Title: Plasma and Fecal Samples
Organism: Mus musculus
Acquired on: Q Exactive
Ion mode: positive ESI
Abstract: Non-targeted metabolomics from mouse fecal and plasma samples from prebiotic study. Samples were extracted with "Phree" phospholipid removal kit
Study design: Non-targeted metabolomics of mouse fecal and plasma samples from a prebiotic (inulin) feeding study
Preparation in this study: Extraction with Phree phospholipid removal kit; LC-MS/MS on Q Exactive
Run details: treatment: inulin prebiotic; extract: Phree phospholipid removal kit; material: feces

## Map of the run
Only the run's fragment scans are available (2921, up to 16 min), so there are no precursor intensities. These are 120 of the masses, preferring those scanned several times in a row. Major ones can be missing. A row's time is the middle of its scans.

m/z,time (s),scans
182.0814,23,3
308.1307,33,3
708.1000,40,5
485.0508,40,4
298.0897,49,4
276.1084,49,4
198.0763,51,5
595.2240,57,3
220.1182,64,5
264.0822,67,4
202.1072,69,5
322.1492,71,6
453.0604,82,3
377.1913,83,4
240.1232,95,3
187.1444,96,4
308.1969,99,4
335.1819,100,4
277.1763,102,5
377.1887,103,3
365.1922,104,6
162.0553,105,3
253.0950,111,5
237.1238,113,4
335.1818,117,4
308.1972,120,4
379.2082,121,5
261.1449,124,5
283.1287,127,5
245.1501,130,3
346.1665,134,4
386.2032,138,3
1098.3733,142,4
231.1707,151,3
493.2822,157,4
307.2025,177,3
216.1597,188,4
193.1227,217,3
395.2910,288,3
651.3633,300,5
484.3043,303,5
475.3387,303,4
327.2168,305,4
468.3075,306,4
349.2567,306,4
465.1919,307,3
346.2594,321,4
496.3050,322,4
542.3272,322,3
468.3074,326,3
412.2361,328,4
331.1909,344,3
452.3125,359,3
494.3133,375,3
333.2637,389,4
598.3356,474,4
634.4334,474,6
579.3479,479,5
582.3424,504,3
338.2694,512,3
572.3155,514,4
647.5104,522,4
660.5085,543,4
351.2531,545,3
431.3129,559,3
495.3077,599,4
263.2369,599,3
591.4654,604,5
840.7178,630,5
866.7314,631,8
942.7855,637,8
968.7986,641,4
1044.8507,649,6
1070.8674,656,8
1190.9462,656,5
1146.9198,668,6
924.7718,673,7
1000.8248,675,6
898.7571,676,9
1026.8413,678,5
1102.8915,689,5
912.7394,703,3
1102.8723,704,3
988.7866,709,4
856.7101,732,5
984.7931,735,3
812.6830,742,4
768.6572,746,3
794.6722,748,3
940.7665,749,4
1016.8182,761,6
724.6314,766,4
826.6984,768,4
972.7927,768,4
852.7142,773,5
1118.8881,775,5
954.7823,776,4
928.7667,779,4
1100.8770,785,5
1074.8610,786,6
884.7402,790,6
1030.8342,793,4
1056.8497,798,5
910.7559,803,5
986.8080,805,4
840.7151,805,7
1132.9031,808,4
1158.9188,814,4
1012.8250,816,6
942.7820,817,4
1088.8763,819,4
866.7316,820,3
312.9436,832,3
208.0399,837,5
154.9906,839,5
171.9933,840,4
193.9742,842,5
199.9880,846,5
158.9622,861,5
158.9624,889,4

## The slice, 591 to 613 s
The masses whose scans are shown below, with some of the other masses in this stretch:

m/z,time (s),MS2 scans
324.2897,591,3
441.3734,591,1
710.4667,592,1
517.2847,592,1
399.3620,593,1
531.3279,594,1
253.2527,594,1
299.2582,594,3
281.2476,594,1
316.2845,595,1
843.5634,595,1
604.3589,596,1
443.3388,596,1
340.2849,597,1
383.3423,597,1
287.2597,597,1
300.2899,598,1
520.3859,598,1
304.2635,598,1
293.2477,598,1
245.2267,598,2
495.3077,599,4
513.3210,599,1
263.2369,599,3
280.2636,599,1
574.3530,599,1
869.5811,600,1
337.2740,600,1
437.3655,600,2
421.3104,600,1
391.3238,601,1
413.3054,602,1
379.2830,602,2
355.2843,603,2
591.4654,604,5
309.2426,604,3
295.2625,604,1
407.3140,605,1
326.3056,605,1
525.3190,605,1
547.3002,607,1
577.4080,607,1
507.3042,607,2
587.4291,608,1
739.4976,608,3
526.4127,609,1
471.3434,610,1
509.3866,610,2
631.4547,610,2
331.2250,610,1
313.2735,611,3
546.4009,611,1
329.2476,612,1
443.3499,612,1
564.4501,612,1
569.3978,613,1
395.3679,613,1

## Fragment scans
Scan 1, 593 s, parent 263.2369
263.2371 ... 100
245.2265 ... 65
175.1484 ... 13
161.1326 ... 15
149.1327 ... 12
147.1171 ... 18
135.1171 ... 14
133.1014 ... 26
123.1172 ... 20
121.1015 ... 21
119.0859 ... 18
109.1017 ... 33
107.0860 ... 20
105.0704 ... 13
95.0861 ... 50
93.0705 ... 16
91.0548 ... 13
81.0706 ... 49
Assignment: Ion formula C18H31O+; adduct and structure open. Likely class: Fatty Acyls.
Peak assignments:
m/z 263.2371 C18H31O+ (precursor)
m/z 245.2265 C18H29+ loss of H2O
m/z 175.1484 C13H19+ loss of C5H12O
m/z 161.1326 C12H17+
m/z 149.1327 C11H17+
m/z 147.1171 C11H15+
m/z 135.1171 C10H15+
m/z 133.1014 C10H13+
m/z 123.1172 C9H15+
m/z 121.1015 C9H13+
m/z 119.0859 C9H11+
m/z 109.1017 C8H13+
m/z 107.0860 C8H11+
m/z 105.0704 C8H9+
m/z 95.0861 C7H11+
m/z 93.0705 C7H9+
m/z 91.0548 C7H7+
m/z 81.0706 C6H9+

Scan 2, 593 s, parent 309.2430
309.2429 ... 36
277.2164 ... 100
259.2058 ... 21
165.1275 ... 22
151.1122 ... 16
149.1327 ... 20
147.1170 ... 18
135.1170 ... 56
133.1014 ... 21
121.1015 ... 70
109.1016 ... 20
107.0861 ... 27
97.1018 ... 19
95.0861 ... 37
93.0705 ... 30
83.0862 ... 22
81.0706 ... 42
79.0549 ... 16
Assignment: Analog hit: FA 20:3 | [M+H]+ | delta +1.9793 | +O -CH2. Likely C19H32O3, observed as [M+H]+. The scaffold is a hypothesis.
Peak assignments:
m/z 309.2429 C19H33O3+ (precursor)
m/z 165.1275 C11H17O+
m/z 151.1122 C10H15O+
m/z 149.1327 C11H17+
m/z 147.1170 C11H15+
m/z 135.1170 C10H15+
m/z 133.1014 C10H13+
m/z 121.1015 C9H13+
m/z 109.1016 C8H13+
m/z 107.0861 C8H11+
m/z 97.1018 C7H13+
m/z 95.0861 C7H11+
m/z 93.0705 C7H9+
m/z 83.0862 C6H11+
m/z 81.0706 C6H9+
m/z 79.0549 C6H7+

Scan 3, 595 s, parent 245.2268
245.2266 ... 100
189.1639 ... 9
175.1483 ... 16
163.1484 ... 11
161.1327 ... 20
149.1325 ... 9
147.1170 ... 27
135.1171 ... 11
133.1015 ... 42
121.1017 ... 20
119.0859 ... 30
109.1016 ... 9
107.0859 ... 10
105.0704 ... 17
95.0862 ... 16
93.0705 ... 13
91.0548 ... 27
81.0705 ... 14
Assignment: Ion formula C18H29+; adduct and structure open.
Peak assignments:
m/z 245.2266 C18H29+ (precursor)
m/z 189.1639 C14H21+ loss of C4H8
m/z 175.1483 C13H19+ loss of C5H10
m/z 163.1484 C12H19+ loss of C6H10
m/z 161.1327 C12H17+ loss of C6H12
m/z 149.1325 C11H17+ loss of C7H12
m/z 147.1170 C11H15+ loss of C7H14
m/z 135.1171 C10H15+
m/z 133.1015 C10H13+
m/z 121.1017 C9H13+
m/z 119.0859 C9H11+
m/z 109.1016 C8H13+
m/z 107.0859 C8H11+
m/z 105.0704 C8H9+
m/z 95.0862 C7H11+
m/z 93.0705 C7H9+
m/z 91.0548 C7H7+
m/z 81.0705 C6H9+

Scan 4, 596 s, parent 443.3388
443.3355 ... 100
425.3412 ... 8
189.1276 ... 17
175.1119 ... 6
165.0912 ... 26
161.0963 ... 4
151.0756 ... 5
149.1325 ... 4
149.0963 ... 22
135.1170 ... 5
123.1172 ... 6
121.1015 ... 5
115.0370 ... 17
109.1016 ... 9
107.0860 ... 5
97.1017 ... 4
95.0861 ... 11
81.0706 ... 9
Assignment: By mass alone: 149.1325 C11H17+, 149.0963 C10H13O+, 135.1170 C10H15+, 123.1172 C9H15+, 121.1015 C9H13+, 109.1016 C8H13+, 107.0860 C8H11+, 97.1017 C7H13+, 95.0861 C7H11+, 81.0706 C6H9+. Formula candidates: C25H47O6+ 0.27.

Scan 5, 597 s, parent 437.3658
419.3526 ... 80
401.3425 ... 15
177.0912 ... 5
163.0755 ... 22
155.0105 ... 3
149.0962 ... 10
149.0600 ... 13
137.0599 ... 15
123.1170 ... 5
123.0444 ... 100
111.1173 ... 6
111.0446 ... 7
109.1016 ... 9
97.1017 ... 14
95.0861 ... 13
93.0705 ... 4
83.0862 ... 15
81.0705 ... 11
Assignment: Ion C27H49O4+, likely [M+H]+ of C27H48O4; structure open. Likely class: Fatty Acyls.
Peak assignments:
m/z 419.3526 C27H47O3+ loss of H2O
m/z 401.3425 C27H45O2+ loss of 2 H2O
m/z 177.0912 C11H13O2+
m/z 163.0755 C10H11O2+
m/z 149.0962 C10H13O+
m/z 149.0600 C9H9O2+
m/z 137.0599 C8H9O2+
m/z 123.1170 C9H15+
m/z 123.0444 C7H7O2+
m/z 111.1173 C8H15+
m/z 111.0446 C6H7O2+
m/z 109.1016 C8H13+
m/z 97.1017 C7H13+
m/z 95.0861 C7H11+
m/z 83.0862 C6H11+
m/z 81.0705 C6H9+
Candidates for C27H48O4 [M+H]+, with the chance of each:
OCCCCCCCCCCCCCCCCCCCC(O)Cc1cc(O)cc(O)c1 (in silico): 7%
CCCCCCC(O)C(O)CCCCCCCCCCCCCc1cc(O)cc(O)c1 (in silico): 6%
not listed: 87%

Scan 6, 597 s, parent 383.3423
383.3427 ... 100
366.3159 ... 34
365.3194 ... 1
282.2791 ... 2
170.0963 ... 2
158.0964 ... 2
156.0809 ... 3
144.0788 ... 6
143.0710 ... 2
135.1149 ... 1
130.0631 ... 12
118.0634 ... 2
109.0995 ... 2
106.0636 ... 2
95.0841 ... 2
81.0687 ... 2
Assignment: Best ion formula, uncertain: C26H43N2+. The call may need more than this one scan.
Peak assignments:
m/z 383.3427 C26H43N2+ (precursor)
m/z 366.3159 C26H40N+ loss of NH3
m/z 170.0963 C12H12N+
m/z 158.0964 C11H12N+
m/z 156.0809 C11H10N+

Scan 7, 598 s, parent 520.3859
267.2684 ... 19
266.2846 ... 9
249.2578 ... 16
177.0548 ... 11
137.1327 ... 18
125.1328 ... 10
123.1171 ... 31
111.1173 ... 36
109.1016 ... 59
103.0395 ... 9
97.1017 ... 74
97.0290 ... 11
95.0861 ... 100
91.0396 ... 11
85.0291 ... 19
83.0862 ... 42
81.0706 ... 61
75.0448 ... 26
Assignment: By mass alone: 137.1327 C10H17+, 125.1328 C9H17+, 123.1171 C9H15+, 111.1173 C8H15+, 109.1016 C8H13+, 103.0395 C4H7O3+, 97.1017 C7H13+, 97.0290 C5H5O2+, 95.0861 C7H11+, 91.0396 C3H7O3+, 85.0291 C4H5O2+, 83.0862 C6H11+, 81.0706 C6H9+, 75.0448 C3H7O2+. Formula candidates: C27H54NO8+ 0.47.

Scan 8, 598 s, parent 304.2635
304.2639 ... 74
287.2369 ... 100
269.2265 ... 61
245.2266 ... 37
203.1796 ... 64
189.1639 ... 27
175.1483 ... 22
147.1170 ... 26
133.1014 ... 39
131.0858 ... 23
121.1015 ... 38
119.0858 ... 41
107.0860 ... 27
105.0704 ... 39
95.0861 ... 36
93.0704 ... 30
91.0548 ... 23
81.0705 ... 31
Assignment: Ion C20H34NO+, likely [M+H]+ of C20H33NO; structure open. Likely class: Fatty Acyls.
Peak assignments:
m/z 304.2639 C20H34NO+ (precursor)
m/z 287.2369 C20H31O+ loss of NH3
m/z 269.2265 C20H29+ loss of H2O + NH3
m/z 245.2266 C18H29+ loss of C2H5NO
m/z 203.1796 C15H23+
m/z 189.1639 C14H21+
m/z 175.1483 C13H19+
m/z 147.1170 C11H15+
m/z 133.1014 C10H13+
m/z 131.0858 C10H11+
m/z 121.1015 C9H13+
m/z 119.0858 C9H11+
m/z 107.0860 C8H11+
m/z 105.0704 C8H9+
m/z 95.0861 C7H11+
m/z 93.0704 C7H9+
m/z 91.0548 C7H7+
m/z 81.0705 C6H9+

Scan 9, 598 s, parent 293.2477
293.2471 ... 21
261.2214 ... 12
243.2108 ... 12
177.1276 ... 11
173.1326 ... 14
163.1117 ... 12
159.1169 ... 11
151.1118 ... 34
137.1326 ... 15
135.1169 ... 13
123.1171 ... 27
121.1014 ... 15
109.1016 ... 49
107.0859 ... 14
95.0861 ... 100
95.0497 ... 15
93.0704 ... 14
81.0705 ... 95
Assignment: Ion C19H33O2+, likely [M+H]+ of C19H32O2; structure open. Likely class: Fatty Acyls.
Peak assignments:
m/z 293.2471 C19H33O2+ (precursor)
m/z 261.2214 C18H29O+ loss of CH4O
m/z 243.2108 C18H27+
m/z 177.1276 C12H17O+
m/z 163.1117 C11H15O+
m/z 159.1169 C12H15+
m/z 151.1118 C10H15O+
m/z 137.1326 C10H17+
m/z 135.1169 C10H15+
m/z 123.1171 C9H15+
m/z 121.1014 C9H13+
m/z 109.1016 C8H13+
m/z 107.0859 C8H11+
m/z 95.0861 C7H11+
m/z 95.0497 C6H7O+
m/z 93.0704 C7H9+
m/z 81.0705 C6H9+

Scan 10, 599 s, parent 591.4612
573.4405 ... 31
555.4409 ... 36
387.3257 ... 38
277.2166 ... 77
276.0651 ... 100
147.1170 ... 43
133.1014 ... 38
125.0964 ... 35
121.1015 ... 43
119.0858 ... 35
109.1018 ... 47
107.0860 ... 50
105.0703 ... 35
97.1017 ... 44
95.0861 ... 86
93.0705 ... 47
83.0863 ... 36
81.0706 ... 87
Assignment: Ion formula C36H63O6+; adduct and structure open.
Peak assignments:
m/z 555.4409 C36H59O4+ loss of 2 H2O
m/z 387.3257 C26H43O2+
m/z 277.2166 C18H29O2+
m/z 147.1170 C11H15+
m/z 133.1014 C10H13+
m/z 125.0964 C8H13O+
m/z 121.1015 C9H13+
m/z 119.0858 C9H11+
m/z 109.1018 C8H13+
m/z 107.0860 C8H11+
m/z 105.0703 C8H9+
m/z 97.1017 C7H13+
m/z 95.0861 C7H11+
m/z 93.0705 C7H9+
m/z 83.0863 C6H11+
m/z 81.0706 C6H9+

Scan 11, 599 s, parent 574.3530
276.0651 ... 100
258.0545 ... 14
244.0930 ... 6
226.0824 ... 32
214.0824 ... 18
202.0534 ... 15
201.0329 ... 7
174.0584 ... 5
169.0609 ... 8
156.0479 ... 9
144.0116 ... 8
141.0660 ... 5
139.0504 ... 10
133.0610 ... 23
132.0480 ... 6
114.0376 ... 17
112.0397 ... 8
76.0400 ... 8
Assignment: By mass alone: 169.0609 C7H9N2O3+, 139.0504 C6H7N2O2+, 112.0397 C5H6NO2+, 76.0400 C2H6NO2+.

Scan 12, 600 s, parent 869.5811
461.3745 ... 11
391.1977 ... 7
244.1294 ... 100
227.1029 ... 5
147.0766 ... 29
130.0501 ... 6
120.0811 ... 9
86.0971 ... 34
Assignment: Ion C47H77N6O9+, likely [M+H]+ of C47H76N6O9; structure open.
Peak assignments:
m/z 461.3745 C28H49N2O3+
m/z 244.1294 C10H18N3O4+
m/z 227.1029 C10H15N2O4+
m/z 147.0766 C5H11N2O3+
m/z 130.0501 C5H8NO3+
m/z 120.0811 C8H10N+
m/z 86.0971 C5H12N+

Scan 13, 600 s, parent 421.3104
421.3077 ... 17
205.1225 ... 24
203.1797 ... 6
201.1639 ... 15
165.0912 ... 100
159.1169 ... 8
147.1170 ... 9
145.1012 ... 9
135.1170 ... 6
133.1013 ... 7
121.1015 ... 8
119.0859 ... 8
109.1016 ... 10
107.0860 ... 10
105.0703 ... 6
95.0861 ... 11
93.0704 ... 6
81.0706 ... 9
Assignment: Best ion formula, uncertain: C29H41O2+.
Peak assignments:
m/z 421.3077 C29H41O2+ (precursor)
m/z 205.1225 C13H17O2+
m/z 203.1797 C15H23+
m/z 201.1639 C15H21+
m/z 165.0912 C10H13O2+
m/z 159.1169 C12H15+
m/z 147.1170 C11H15+
m/z 145.1012 C11H13+
m/z 135.1170 C10H15+
m/z 133.1013 C10H13+
m/z 121.1015 C9H13+
m/z 119.0859 C9H11+
m/z 109.1016 C8H13+
m/z 107.0860 C8H11+
m/z 105.0703 C8H9+
m/z 95.0861 C7H11+
m/z 93.0704 C7H9+
m/z 81.0706 C6H9+
Candidates, with the chance of each:
CC(C)=CCCC(C)=CC=CC(C)=CC=CC1(C)CCc2c(C)c(O)c(C)c(C)c2O1 as [M+H]+: 19%
COc1cc(C)c(OC)c(CC=C(C)CC(O)C=C(C)CCC=C(C)C(O)CC=C(C)C)c1 as [M+H-2H2O]+ (in silico): 5%
CC(=CCCC(C)=CCCC1(C)CCc2c(C)c(O)c(C)c(C)c2O1)CCC=C(CO)CO as [M+H-2H2O]+: 3%
not listed: 73%

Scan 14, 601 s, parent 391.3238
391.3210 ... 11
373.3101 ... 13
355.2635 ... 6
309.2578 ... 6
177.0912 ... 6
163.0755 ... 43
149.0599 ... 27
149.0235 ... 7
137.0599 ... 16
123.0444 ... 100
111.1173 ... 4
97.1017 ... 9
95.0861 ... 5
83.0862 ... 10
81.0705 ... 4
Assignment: Ion C25H43O3+, likely [M+H]+ of C25H42O3; structure open.
Peak assignments:
m/z 391.3210 C25H43O3+ (precursor)
m/z 373.3101 C25H41O2+ loss of H2O
m/z 309.2578 C23H33+
m/z 177.0912 C11H13O2+
m/z 163.0755 C10H11O2+
m/z 149.0599 C9H9O2+
m/z 137.0599 C8H9O2+
m/z 123.0444 C7H7O2+
m/z 97.1017 C7H13+
m/z 95.0861 C7H11+
m/z 83.0862 C6H11+
m/z 81.0705 C6H9+

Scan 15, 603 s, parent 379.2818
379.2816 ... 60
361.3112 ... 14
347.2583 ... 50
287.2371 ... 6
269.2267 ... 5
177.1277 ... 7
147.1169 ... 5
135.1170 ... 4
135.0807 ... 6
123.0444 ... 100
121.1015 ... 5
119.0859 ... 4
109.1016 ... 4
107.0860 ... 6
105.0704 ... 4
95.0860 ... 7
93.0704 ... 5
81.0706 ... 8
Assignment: Best ion formula, uncertain: C21H40NaO4+. This ion alone may not settle the call.
Peak assignments:
m/z 379.2816 C21H40NaO4+ (precursor)
m/z 287.2371 C20H31O+
m/z 269.2267 C20H29+
m/z 177.1277 C12H17O+
m/z 147.1169 C11H15+
m/z 135.1170 C10H15+
m/z 135.0807 C9H11O+
m/z 123.0444 C7H7O2+
m/z 121.1015 C9H13+
m/z 109.1016 C8H13+
m/z 107.0860 C8H11+
m/z 95.0860 C7H11+
m/z 93.0704 C7H9+
m/z 81.0706 C6H9+

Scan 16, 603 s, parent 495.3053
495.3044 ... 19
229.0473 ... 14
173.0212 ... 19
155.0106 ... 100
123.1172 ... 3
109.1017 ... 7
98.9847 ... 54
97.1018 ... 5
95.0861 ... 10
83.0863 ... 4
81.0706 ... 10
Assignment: Ion C24H48O8P+, likely [M+H]+ of C24H47O8P; structure open. Likely class: Glycerophospholipids.
Peak assignments:
m/z 495.3044 C24H48O8P+ (precursor)
m/z 229.0473 C6H14O7P+
m/z 173.0212 C3H10O6P+
m/z 155.0106 C3H8O5P+
m/z 109.1017 C8H13+
m/z 98.9847 H4O4P+
m/z 97.1018 C7H13+
m/z 95.0861 C7H11+
m/z 83.0863 C6H11+
m/z 81.0706 C6H9+

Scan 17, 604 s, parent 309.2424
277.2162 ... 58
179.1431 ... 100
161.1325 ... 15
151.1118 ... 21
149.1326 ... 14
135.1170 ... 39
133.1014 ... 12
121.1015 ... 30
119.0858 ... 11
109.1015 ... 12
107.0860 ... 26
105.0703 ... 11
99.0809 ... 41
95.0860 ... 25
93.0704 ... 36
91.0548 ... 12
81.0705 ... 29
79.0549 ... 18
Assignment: A weak lead: FA 18:3;O methyl ester, C19H32O3, [M+H]+.
Peak assignments:
m/z 277.2162 C18H29O2+ loss of CH4O
m/z 179.1431 C12H19O+
m/z 161.1325 C12H17+
m/z 151.1118 C10H15O+
m/z 149.1326 C11H17+
m/z 135.1170 C10H15+
m/z 133.1014 C10H13+
m/z 121.1015 C9H13+
m/z 119.0858 C9H11+
m/z 109.1015 C8H13+
m/z 107.0860 C8H11+
m/z 105.0703 C8H9+
m/z 99.0809 C6H11O+
m/z 95.0860 C7H11+
m/z 93.0704 C7H9+
m/z 91.0548 C7H7+
m/z 81.0705 C6H9+
m/z 79.0549 C6H7+

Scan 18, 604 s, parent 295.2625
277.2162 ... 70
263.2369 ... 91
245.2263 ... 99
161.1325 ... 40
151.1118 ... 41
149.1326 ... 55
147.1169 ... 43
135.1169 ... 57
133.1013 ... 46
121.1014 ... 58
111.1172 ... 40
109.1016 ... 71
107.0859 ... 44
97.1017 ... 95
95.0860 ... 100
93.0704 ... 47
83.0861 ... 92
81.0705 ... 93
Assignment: Ion C19H35O2+, likely [M+H]+ of C19H34O2; structure open.
Peak assignments:
m/z 263.2369 C18H31O+ loss of CH4O
m/z 245.2263 C18H29+
m/z 161.1325 C12H17+
m/z 151.1118 C10H15O+
m/z 149.1326 C11H17+
m/z 147.1169 C11H15+
m/z 135.1169 C10H15+
m/z 133.1013 C10H13+
m/z 121.1014 C9H13+
m/z 111.1172 C8H15+
m/z 109.1016 C8H13+
m/z 107.0859 C8H11+
m/z 97.1017 C7H13+
m/z 95.0860 C7H11+
m/z 93.0704 C7H9+
m/z 83.0861 C6H11+
m/z 81.0705 C6H9+

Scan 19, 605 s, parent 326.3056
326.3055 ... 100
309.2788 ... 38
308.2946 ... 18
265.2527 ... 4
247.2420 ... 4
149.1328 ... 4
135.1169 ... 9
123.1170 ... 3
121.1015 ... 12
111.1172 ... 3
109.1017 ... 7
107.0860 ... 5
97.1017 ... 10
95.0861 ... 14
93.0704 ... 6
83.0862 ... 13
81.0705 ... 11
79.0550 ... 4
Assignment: A weak lead: NAE 18:1, C20H39NO2, [M+H]+.
Peak assignments:
m/z 326.3055 C20H40NO2+ (precursor)
m/z 309.2788 C20H37O2+ loss of NH3
m/z 308.2946 C20H38NO+ loss of H2O
m/z 265.2527 C18H33O+ loss of C2H7NO
m/z 247.2420 C18H31+
m/z 149.1328 C11H17+
m/z 135.1169 C10H15+
m/z 123.1170 C9H15+
m/z 121.1015 C9H13+
m/z 111.1172 C8H15+
m/z 109.1017 C8H13+
m/z 107.0860 C8H11+
m/z 97.1017 C7H13+
m/z 95.0861 C7H11+
m/z 93.0704 C7H9+
m/z 83.0862 C6H11+
m/z 81.0705 C6H9+
m/z 79.0550 C6H7+

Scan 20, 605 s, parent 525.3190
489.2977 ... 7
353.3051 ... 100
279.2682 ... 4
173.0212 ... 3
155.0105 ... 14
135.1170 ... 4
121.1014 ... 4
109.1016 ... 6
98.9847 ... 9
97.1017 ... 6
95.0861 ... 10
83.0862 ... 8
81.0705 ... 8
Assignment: A weak lead: LPG 19:1, C25H49O9P, [M+H]+.
Peak assignments:
m/z 489.2977 C25H46O7P+ loss of 2 H2O
m/z 353.3051 C22H41O3+
m/z 155.0105 C3H8O5P+
m/z 121.1014 C9H13+
m/z 109.1016 C8H13+
m/z 98.9847 H4O4P+
m/z 97.1017 C7H13+
m/z 95.0861 C7H11+
m/z 83.0862 C6H11+
m/z 81.0705 C6H9+

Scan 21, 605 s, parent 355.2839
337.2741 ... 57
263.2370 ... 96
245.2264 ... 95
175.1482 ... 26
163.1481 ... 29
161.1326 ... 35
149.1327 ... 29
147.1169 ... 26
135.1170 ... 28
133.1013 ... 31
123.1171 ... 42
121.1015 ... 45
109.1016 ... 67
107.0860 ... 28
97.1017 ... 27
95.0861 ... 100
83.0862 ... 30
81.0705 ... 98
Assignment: Ion C21H39O4+, likely [M+H]+ of C21H38O4; structure open.
Peak assignments:
m/z 337.2741 C21H37O3+ loss of H2O
m/z 263.2370 C18H31O+ loss of C3H8O3
m/z 245.2264 C18H29+
m/z 175.1482 C13H19+
m/z 163.1481 C12H19+
m/z 161.1326 C12H17+
m/z 149.1327 C11H17+
m/z 147.1169 C11H15+
m/z 135.1170 C10H15+
m/z 133.1013 C10H13+
m/z 123.1171 C9H15+
m/z 121.1015 C9H13+
m/z 109.1016 C8H13+
m/z 107.0860 C8H11+
m/z 97.1017 C7H13+
m/z 95.0861 C7H11+
m/z 83.0862 C6H11+
m/z 81.0705 C6H9+

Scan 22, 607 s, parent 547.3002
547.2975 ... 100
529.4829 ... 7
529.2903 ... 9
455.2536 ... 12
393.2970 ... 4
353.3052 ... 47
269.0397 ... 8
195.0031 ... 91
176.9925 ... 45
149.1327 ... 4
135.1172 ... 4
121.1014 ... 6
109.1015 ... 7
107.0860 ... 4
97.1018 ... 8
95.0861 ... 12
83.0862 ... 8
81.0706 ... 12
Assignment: Appears at about the same time as scan 20, and the two masses fit one molecule, C25H49O9P, as [M+H]+ there and [M+Na]+ here. Going by this scan only: Losses from the precursor: H2O to 529.2903. Formula candidates: C25H49NaO9P+ 0.68. The first would be C25H49O9P as [M+Na]+. Under C25H49NaO9P+: assigned ions: 529.2903 C25H47NaO8P+, 455.2536 C22H41NaO6P+, 393.2970 C22H42NaO4+, 353.3052 C22H41O3+, 195.0031 C3H9NaO6P+, 176.9925 C3H7NaO5P+, 135.1172 C10H15+, 121.1014 C9H13+, 109.1015 C8H13+, 107.0860 C8H11+, 97.1018 C7H13+, 95.0861 C7H11+, 83.0862 C6H11+, 81.0706 C6H9+.

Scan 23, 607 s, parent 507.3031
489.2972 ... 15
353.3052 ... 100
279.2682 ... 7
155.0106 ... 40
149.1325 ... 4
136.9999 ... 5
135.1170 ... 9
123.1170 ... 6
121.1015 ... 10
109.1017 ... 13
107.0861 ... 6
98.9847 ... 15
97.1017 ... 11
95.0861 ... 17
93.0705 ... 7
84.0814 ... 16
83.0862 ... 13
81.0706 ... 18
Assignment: By mass alone: 135.1170 C10H15+, 123.1170 C9H15+, 121.1015 C9H13+, 109.1017 C8H13+, 107.0861 C8H11+, 97.1017 C7H13+, 95.0861 C7H11+, 93.0705 C7H9+, 84.0814 C5H10N+, 83.0862 C6H11+, 81.0706 C6H9+.

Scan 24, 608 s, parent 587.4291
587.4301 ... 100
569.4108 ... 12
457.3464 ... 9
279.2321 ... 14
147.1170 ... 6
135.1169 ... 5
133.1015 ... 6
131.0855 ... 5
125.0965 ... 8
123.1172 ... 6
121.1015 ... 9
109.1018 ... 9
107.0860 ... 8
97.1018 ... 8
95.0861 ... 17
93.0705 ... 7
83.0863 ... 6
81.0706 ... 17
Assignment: By mass alone: 147.1170 C11H15+, 135.1169 C10H15+, 133.1015 C10H13+, 131.0855 C10H11+, 125.0965 C8H13O+, 123.1172 C9H15+, 121.1015 C9H13+, 109.1018 C8H13+, 107.0860 C8H11+, 97.1018 C7H13+, 95.0861 C7H11+, 93.0705 C7H9+, 83.0863 C6H11+, 81.0706 C6H9+. Formula candidates: C36H59O6+ 0.29.

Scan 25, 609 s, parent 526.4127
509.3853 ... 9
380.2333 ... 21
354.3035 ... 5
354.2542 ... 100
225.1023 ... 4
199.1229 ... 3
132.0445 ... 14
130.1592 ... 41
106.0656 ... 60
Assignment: Best ion formula, uncertain: C31H52N5O2+. This ion alone may not settle the call.
Peak assignments:
m/z 509.3853 C31H49N4O2+ loss of NH3
m/z 354.2542 C22H32N3O+
m/z 225.1023 C14H13N2O+
m/z 132.0445 C8H6NO+
m/z 130.1592 C8H20N+
m/z 106.0656 C7H8N+

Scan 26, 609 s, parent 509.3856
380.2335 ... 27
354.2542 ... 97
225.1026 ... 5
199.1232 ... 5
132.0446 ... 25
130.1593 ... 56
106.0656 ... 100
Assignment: Tentatively CCCCCCCCNC(=O)Nc1ccc(Cc2ccc(NC(=O)NCCCCCCCC)cc2)cc1 (C31H48N4O2, [M+H]+). Likely class: Benzene and substituted derivatives.
Peak assignments:
m/z 380.2335 C23H30N3O2+
m/z 354.2542 C22H32N3O+
m/z 225.1026 C14H13N2O+
m/z 199.1232 C13H15N2+
m/z 132.0446 C8H6NO+
m/z 130.1593 C8H20N+
m/z 106.0656 C7H8N+
Candidates for C31H48N4O2 [M+H]+, with the chance of each:
CCCCCCCCNC(=O)Nc1ccc(Cc2ccc(NC(=O)NCCCCCCCC)cc2)cc1: 64%
CCCCC(CC)CNC(=O)Nc1ccc(Cc2ccc(NC(=O)NCC(CC)CCCC)cc2)cc1: 4%
not listed: 32%

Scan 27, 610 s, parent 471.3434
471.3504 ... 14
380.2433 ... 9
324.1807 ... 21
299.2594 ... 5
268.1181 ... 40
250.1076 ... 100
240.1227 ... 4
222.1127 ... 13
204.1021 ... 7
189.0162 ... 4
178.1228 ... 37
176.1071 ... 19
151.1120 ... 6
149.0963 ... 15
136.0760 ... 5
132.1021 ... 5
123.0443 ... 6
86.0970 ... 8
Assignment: By mass alone: 151.1120 C10H15O+, 123.0443 C7H7O2+, 86.0970 C5H12N+. Formula candidates: C25H47N2O6+ 0.24.

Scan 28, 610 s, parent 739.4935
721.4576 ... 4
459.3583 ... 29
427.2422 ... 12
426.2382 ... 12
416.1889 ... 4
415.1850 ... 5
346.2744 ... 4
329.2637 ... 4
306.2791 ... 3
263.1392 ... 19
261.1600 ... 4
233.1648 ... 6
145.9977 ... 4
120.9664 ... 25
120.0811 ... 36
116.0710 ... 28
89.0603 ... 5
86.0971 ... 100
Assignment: By mass alone: 120.0811 C8H10N+, 116.0710 C5H10NO2+, 86.0971 C5H12N+.

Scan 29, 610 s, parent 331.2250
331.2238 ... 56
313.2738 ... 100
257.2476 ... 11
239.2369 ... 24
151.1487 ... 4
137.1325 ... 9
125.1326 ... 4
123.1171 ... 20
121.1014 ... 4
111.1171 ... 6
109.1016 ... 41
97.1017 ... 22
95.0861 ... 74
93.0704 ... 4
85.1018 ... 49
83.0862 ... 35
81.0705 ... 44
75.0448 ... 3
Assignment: By mass alone: 137.1325 C10H17+, 123.1171 C9H15+, 111.1171 C8H15+, 109.1016 C8H13+, 97.1017 C7H13+, 95.0861 C7H11+, 85.1018 C6H13+, 83.0862 C6H11+, 81.0705 C6H9+.

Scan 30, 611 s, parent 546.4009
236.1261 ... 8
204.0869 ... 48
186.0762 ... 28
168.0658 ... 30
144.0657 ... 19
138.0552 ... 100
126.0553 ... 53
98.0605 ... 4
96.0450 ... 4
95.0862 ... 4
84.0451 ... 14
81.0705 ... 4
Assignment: By mass alone: 144.0657 C6H10NO3+, 138.0552 C7H8NO2+, 126.0553 C6H8NO2+, 84.0451 C4H6NO+.

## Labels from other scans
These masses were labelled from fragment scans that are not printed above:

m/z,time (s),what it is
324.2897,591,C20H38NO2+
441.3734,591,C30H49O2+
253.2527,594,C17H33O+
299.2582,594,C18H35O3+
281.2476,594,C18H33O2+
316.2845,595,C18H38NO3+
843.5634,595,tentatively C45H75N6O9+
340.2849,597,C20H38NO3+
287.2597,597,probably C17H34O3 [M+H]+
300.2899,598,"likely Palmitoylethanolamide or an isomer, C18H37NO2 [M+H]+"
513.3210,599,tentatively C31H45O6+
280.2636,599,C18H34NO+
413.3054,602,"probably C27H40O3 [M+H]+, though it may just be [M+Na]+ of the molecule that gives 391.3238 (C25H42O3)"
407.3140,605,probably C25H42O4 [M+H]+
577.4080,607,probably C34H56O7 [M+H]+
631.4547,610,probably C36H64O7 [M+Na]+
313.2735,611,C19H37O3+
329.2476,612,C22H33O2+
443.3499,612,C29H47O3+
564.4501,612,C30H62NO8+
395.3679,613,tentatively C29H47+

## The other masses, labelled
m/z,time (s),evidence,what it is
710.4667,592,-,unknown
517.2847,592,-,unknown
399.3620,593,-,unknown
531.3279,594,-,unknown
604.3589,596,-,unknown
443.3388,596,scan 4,unknown
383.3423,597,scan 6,tentatively C26H43N2+
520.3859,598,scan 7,unknown
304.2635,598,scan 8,probably C20H33NO [M+H]+
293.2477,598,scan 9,probably C19H32O2 [M+H]+
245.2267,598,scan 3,C18H29+
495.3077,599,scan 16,probably C24H47O8P [M+H]+
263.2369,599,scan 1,C18H31O+
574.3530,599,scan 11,unknown
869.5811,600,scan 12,probably C47H76N6O9 [M+H]+
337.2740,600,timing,probably [M+H-H2O]+ of the molecule that gives 355.2843 (C21H38O4)
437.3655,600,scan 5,probably C27H48O4 [M+H]+
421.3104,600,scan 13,tentatively C29H41O2+
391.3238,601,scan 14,probably C25H42O3 [M+H]+
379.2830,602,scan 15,tentatively C21H40NaO4+
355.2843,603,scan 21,probably C21H38O4 [M+H]+
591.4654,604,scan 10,C36H63O6+
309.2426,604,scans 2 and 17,"tentatively FA 18:3;O methyl ester, C19H32O3 [M+H]+"
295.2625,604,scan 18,probably C19H34O2 [M+H]+
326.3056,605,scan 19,"tentatively NAE 18:1, C20H39NO2 [M+H]+"
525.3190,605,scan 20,"tentatively LPG 19:1, C25H49O9P [M+H]+"
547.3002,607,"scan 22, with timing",probably [M+Na]+ of the molecule that gives 525.3190 (tentatively LPG 19:1)
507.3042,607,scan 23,unknown
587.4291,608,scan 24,unknown
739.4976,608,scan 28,unknown
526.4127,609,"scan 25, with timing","probably [M+NH4]+ of the molecule that gives 509.3866 (C31H48N4O2), usually a lab contaminant"
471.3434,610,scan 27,unknown
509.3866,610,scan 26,"tentatively CCCCCCCCNC(=O)Nc1ccc(Cc2ccc(NC(=O)NCCCCCCCC)cc2)cc1, C31H48N4O2 [M+H]+, usually a lab contaminant"
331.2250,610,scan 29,unknown
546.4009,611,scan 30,unknown
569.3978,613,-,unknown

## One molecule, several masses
- At 603 s, 2 masses probably come from one molecule, C21H38O4: 355.2843 [M+H]+ and 337.2740 [M+H-H2O]+.
- At 605 s, 2 masses probably come from one molecule, tentatively LPG 19:1 (C25H49O9P): 525.3190 [M+H]+ and 547.3002 [M+Na]+.
- At 610 s, 2 masses probably come from one molecule, tentatively CCCCCCCCNC(=O)Nc1ccc(Cc2ccc(NC(=O)NCCCCCCCC)cc2)cc1 (C31H48N4O2), usually a lab contaminant: 509.3866 [M+H]+ and 526.4127 [M+NH4]+.